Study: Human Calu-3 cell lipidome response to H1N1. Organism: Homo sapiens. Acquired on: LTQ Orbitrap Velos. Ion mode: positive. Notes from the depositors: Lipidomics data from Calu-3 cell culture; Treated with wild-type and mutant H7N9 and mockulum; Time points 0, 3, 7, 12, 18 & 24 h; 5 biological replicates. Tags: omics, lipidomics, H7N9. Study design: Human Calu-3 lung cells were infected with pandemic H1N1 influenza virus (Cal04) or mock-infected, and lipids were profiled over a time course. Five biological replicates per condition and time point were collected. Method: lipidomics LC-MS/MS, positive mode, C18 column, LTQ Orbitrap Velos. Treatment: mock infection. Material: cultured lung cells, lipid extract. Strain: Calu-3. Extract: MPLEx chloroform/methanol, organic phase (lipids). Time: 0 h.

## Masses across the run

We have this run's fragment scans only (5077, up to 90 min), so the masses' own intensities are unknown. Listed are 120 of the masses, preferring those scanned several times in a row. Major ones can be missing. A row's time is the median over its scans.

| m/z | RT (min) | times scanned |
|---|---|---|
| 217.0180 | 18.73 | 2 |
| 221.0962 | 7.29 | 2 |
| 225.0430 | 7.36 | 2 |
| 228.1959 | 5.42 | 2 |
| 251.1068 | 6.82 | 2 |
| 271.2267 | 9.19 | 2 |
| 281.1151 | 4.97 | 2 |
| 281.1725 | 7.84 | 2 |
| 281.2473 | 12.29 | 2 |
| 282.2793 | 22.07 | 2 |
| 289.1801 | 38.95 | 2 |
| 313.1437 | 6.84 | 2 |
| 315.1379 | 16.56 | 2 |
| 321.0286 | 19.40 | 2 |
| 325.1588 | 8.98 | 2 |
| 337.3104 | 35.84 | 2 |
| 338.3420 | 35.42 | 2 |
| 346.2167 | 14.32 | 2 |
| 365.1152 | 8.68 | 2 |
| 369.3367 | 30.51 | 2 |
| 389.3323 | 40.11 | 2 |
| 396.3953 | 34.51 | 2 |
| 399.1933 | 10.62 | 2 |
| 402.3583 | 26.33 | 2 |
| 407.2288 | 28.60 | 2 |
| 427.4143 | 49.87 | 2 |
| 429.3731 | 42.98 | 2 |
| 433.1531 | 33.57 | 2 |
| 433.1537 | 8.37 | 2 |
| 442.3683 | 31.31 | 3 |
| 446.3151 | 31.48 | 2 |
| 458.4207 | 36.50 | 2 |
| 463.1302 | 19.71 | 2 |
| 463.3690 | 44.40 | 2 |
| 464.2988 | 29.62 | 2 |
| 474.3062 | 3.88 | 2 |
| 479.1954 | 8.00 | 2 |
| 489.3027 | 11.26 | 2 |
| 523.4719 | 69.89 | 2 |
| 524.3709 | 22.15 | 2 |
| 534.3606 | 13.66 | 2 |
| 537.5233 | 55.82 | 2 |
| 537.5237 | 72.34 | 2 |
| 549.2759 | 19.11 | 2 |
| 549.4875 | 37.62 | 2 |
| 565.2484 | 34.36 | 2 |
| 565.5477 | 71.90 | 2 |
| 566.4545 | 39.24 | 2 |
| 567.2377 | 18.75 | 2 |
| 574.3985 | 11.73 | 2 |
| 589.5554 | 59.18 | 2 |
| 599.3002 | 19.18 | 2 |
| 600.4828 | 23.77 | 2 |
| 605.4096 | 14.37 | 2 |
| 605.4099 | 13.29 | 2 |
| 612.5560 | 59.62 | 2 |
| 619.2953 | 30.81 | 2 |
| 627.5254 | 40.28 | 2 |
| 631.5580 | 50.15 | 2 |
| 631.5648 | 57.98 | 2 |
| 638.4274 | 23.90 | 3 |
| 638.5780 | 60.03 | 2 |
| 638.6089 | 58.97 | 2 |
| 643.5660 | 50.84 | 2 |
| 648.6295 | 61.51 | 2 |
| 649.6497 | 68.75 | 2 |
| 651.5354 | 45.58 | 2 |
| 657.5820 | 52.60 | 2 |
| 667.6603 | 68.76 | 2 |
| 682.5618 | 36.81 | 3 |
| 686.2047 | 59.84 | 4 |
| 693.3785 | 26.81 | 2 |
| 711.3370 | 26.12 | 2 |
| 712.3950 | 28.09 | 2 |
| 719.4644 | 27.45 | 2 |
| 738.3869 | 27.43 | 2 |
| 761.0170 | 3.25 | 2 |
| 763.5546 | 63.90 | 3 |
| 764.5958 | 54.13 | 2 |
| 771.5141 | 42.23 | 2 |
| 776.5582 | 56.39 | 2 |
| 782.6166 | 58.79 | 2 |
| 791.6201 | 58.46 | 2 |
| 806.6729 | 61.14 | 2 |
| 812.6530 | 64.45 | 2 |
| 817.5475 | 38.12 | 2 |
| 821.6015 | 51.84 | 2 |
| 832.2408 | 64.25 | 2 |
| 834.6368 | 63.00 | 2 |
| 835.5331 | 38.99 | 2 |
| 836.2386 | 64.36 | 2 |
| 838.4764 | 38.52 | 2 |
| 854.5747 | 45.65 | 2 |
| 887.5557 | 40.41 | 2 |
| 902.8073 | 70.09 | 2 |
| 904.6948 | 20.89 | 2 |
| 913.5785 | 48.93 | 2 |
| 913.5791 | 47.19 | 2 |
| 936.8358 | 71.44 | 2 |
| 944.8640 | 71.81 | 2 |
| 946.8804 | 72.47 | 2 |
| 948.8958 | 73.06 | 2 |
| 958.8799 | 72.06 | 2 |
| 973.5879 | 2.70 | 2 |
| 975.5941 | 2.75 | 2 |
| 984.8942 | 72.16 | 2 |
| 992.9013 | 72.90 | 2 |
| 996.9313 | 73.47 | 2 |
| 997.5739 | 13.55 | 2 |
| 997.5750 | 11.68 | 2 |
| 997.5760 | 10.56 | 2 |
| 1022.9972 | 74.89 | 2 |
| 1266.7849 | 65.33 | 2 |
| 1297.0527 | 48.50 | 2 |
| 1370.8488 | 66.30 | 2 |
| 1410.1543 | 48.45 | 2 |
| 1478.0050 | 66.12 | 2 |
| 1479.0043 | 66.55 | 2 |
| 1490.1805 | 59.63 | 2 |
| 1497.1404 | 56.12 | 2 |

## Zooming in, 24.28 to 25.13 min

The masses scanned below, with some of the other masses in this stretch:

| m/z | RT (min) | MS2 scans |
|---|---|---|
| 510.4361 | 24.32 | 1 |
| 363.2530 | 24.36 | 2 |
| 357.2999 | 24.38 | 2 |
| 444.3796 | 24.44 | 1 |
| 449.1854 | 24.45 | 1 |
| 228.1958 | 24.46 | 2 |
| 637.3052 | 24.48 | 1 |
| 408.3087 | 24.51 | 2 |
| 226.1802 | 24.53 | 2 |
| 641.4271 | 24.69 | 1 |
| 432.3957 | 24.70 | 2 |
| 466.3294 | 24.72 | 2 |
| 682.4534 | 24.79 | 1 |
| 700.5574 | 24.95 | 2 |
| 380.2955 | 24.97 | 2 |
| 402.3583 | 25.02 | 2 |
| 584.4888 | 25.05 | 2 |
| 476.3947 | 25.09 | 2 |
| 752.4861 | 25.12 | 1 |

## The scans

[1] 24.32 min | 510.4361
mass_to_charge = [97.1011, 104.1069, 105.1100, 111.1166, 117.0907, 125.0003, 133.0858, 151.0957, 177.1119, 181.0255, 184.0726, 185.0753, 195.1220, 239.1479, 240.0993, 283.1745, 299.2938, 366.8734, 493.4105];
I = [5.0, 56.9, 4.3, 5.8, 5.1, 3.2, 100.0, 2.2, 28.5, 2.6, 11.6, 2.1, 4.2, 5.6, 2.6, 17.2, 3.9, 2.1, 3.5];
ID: Fragment formulas: 283.1745 C12H27O7+, 239.1479 C10H23O6+, 195.1220 C8H19O5+, 117.0907 C6H13O2+, 111.1166 C8H15+, 97.1011 C7H13+. The ion is C27H60NO7+. Confidence 0.95.

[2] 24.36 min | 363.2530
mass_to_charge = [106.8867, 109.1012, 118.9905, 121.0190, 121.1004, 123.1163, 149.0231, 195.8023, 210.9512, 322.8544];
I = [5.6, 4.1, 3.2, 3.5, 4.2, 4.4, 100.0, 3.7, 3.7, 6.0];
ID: Assigned product ions: 149.0231 C8H5O3+, 123.1163 C9H15+, 121.1004 C9H13+, 109.1012 C8H13+. Likely formula C22H34O4 ([M+H]+, ion C22H35O4+). Confidence 0.96. Class: Benzene and substituted derivatives.
Ranked candidates for C22H34O4 [M+H]+:
  Diheptyl phthalate, CCCCCCCOC(=O)c1ccccc1C(=O)OCCCCCCC 0.09
  2-tetradecoxycarbonylbenzoic acid, CCCCCCCCCCCCCCOC(=O)c1ccccc1C(=O)O 0.05
  Diisoheptyl phthalate, CC(C)CCCCOC(=O)c1ccccc1C(=O)OCCCCC(C)C 0.04
  something else 0.82

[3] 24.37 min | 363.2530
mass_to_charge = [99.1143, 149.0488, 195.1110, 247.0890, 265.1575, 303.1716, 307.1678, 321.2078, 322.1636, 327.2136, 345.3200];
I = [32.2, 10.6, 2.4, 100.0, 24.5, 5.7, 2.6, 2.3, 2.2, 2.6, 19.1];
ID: The ion is C22H35O4+. This scan alone may not settle the call. Some main peaks are unassigned, so the spectrum may be mixed.

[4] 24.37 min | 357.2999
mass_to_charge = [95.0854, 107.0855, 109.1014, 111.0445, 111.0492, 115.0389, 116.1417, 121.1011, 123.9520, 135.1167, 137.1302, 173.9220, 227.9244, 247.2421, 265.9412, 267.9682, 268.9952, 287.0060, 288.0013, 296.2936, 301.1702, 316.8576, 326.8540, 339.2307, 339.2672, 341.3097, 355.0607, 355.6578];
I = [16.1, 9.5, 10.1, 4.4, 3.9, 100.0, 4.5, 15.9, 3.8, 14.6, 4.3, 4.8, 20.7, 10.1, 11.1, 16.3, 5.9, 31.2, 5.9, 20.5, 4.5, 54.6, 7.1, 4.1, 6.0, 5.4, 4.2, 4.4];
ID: Likely formula C21H40O4 ([M+H]+, ion C21H41O4+). Confidence 0.94.

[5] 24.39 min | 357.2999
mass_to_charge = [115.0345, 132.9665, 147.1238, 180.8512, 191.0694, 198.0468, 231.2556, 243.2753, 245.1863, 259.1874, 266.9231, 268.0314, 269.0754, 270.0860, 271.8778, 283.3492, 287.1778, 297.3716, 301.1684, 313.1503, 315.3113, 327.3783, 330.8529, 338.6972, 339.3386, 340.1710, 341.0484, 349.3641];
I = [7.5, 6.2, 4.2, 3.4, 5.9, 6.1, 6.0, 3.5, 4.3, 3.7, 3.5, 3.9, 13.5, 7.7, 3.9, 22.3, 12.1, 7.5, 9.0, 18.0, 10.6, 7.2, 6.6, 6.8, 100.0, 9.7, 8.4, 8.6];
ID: The ion is C21H41O4+. This scan alone may not settle the call.

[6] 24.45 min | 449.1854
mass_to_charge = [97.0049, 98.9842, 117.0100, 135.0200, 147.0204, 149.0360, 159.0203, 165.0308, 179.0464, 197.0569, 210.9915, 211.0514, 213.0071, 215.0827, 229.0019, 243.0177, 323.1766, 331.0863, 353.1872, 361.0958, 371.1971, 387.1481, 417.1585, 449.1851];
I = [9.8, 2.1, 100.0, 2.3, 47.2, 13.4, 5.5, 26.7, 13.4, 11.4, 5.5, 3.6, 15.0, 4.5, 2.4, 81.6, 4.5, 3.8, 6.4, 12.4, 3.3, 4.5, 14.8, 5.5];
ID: Neutral losses: CH4O to 417.1585. Assigned ions: 417.1585 C19H31O6P2+, 243.0177 C6H13O6P2+, 213.0071 C5H11O5P2+, 165.0308 C5H10O4P+, 149.0360 C5H10O3P+, 147.0204 C5H8O3P+. Tentative composition C20H35O7P2+. Confidence 0.58.

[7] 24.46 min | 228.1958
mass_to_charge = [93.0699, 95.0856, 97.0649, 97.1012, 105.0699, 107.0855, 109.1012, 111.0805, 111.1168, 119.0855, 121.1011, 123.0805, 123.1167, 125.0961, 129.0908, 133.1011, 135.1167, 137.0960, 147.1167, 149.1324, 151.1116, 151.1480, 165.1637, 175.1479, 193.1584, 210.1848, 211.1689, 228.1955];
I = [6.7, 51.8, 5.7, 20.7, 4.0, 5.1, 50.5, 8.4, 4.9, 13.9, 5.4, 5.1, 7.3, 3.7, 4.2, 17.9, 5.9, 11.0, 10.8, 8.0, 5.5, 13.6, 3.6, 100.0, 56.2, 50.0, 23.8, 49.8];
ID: Assigned product ions: 193.1584 C13H21O+, 175.1479 C13H19+, 109.1012 C8H13+, 95.0856 C7H11+. The ion is C13H26NO2+. Confidence 1.00. Class: Fatty Acyls.

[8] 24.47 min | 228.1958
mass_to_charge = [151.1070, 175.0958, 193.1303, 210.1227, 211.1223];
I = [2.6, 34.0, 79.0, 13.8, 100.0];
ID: The ion is C13H26NO2+. This scan alone may not settle the call. Some main peaks are unassigned, so the spectrum may be mixed.

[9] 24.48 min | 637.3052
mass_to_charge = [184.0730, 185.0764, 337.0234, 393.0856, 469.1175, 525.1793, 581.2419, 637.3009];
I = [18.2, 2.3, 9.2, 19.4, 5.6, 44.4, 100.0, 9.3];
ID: Neutral losses: C4H8 to 581.2419. Tentatively CC(C)(C)c1ccc(OP2(=O)OCC3(CO2)COP(=O)(Oc2ccc(C(C)(C)C)cc2C(C)(C)C)OC3)c(C(C)(C)C)c1 (C33H50O8P2, [M+H]+). This scan alone may not settle the call. Confidence 0.58.
Ranked candidates for C33H50O8P2 [M+H]+:
  CC(C)(C)c1ccc(OP2(=O)OCC3(CO2)COP(=O)(Oc2ccc(C(C)(C)C)cc2C(C)(C)C)OC3)c(C(C)(C)C)c1 0.58
  something else 0.42

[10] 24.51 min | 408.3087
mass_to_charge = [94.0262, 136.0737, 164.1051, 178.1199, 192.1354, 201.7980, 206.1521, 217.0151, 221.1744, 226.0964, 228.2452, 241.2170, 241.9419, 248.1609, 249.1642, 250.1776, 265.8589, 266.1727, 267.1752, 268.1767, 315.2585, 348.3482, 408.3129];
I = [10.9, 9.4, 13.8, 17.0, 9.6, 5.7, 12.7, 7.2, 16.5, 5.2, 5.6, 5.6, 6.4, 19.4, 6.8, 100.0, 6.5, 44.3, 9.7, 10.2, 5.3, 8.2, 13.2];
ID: Tentative composition C22H43NNaO4+. This scan alone may not settle the call. Confidence 0.73.

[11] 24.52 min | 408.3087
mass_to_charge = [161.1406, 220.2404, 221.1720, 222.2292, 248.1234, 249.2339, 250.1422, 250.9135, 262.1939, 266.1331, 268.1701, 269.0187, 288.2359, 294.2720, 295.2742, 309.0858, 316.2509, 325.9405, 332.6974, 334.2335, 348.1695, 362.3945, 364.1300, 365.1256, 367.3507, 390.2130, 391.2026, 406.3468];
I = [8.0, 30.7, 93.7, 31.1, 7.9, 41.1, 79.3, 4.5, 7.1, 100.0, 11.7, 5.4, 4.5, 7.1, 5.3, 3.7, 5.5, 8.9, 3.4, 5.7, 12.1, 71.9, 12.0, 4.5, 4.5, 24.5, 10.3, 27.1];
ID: Tentative composition C22H43NNaO4+. This scan alone may not settle the call. Some main peaks are unassigned, so the spectrum may be mixed.

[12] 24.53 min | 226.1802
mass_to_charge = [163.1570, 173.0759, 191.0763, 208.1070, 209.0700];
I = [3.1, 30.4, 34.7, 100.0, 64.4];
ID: Tentative composition C13H24NO2+. Some main peaks are unassigned, so the spectrum may be mixed.

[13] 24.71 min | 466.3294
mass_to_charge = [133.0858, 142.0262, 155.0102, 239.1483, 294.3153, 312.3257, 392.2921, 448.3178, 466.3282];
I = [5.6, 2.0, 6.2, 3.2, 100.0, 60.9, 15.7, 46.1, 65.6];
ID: Fragments: 448.3178 C23H47NO5P+, 312.3257 C20H42NO+, 294.3153 C20H40N+. Likely formula C23H48NO6P ([M+H]+, ion C23H49NO6P+). Confidence 0.98. Class: Glycerophospholipids.

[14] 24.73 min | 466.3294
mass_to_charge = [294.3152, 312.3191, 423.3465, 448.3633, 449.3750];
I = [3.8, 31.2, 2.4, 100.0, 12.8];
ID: The ion is C23H49NO6P+. This scan alone may not settle the call. Some main peaks are unassigned, so the spectrum may be mixed.

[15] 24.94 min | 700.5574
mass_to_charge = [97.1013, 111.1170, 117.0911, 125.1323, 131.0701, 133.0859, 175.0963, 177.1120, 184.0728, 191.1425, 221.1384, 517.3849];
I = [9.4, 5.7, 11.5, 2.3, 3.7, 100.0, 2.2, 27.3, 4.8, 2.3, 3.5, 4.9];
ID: Assigned ions: 177.1120 C8H17O4+, 133.0859 C6H13O3+, 117.0911 C6H13O2+, 111.1170 C8H15+, 97.1013 C7H13+. Likely formula C36H74O11 ([M+NH4]+, ion C36H78NO11+). Confidence 0.99. Class: Organooxygen compounds.
Ranked candidates for C36H74O11 [M+NH4]+:
  CCCCCCCCCCCCCCCCOCCOCCOCCOCCOCCOCCOCCOCCOCCOCCO 0.50
  something else 0.50

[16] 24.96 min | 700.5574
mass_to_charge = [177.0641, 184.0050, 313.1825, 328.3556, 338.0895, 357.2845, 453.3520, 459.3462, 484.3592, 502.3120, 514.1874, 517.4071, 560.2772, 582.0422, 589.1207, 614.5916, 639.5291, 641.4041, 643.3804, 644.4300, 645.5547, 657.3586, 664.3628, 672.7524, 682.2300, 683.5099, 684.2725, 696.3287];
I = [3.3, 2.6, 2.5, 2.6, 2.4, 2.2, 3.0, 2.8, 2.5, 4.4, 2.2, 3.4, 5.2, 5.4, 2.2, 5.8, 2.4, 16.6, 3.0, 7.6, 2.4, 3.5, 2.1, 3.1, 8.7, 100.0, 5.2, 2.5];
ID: The ion is C36H78NO11+. This scan alone may not settle the call. Some main peaks are unassigned, so the spectrum may be mixed.

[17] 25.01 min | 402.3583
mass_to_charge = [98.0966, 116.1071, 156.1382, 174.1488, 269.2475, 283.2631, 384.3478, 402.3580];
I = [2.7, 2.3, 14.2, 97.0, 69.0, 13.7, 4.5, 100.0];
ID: Assigned product ions: 269.2475 C17H33O2+, 174.1488 C9H20NO2+, 156.1382 C9H18NO+. Likely formula C23H47NO4 ([M+H]+, ion C23H48NO4+). Confidence 0.98.

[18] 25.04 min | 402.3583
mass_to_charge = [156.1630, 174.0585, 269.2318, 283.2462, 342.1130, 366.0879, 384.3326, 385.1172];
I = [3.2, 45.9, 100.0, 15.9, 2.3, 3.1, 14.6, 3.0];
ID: The ion is C23H48NO4+. This scan alone may not settle the call. Some main peaks are unassigned, so the spectrum may be mixed.

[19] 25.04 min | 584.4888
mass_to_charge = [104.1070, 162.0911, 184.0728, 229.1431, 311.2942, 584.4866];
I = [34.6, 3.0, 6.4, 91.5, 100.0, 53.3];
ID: Level 4: C34H66NO6+.

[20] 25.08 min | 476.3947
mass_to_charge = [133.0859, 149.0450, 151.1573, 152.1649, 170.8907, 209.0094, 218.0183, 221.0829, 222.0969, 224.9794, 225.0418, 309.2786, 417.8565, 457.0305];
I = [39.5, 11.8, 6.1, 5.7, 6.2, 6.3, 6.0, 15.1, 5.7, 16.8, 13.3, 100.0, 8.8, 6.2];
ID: Tentative composition C26H54NO6+. Some main peaks are unassigned, so the spectrum may be mixed.

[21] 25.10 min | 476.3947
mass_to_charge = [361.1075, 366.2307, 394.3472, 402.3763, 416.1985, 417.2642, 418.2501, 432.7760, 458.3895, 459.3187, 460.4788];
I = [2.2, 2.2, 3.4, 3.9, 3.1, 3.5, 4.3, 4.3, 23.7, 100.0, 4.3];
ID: Tentative composition C26H54NO6+. This scan alone may not settle the call. Some main peaks are unassigned, so the spectrum may be mixed.

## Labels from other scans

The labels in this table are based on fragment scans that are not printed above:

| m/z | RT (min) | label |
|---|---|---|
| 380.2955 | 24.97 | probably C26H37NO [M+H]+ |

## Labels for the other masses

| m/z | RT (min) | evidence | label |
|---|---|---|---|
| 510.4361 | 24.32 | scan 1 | C27H60NO7+ |
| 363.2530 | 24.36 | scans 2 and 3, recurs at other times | probably C22H34O4 [M+H]+ (perhaps background, or a peak's tail) |
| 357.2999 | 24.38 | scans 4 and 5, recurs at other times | probably C21H40O4 [M+H]+ (perhaps background, or a peak's tail) |
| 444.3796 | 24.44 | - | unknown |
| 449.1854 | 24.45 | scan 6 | tentatively C20H35O7P2+ |
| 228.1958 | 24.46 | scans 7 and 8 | C13H26NO2+ |
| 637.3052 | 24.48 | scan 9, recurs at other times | tentatively CC(C)(C)c1ccc(OP2(=O)OCC3(CO2)COP(=O)(Oc2ccc(C(C)(C)C)cc2C(C)(C)C)OC3)c(C(C)(C)C)c1, C33H50O8P2 [M+H]+, usually a lab contaminant (perhaps background, or a peak's tail) |
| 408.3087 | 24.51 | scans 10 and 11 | tentatively C22H43NNaO4+ |
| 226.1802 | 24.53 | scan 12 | tentatively C13H24NO2+ (the spectrum may be mixed) |
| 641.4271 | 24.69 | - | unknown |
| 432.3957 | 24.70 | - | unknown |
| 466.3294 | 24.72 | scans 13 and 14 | probably C23H48NO6P [M+H]+ |
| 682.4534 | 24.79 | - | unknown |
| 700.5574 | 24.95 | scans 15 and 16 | probably C36H74O11 [M+NH4]+ |
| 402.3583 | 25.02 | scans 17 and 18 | probably C23H47NO4 [M+H]+ |
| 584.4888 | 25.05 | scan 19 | C34H66NO6+ |
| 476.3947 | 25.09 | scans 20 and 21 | tentatively C26H54NO6+ (the spectrum may be mixed) |
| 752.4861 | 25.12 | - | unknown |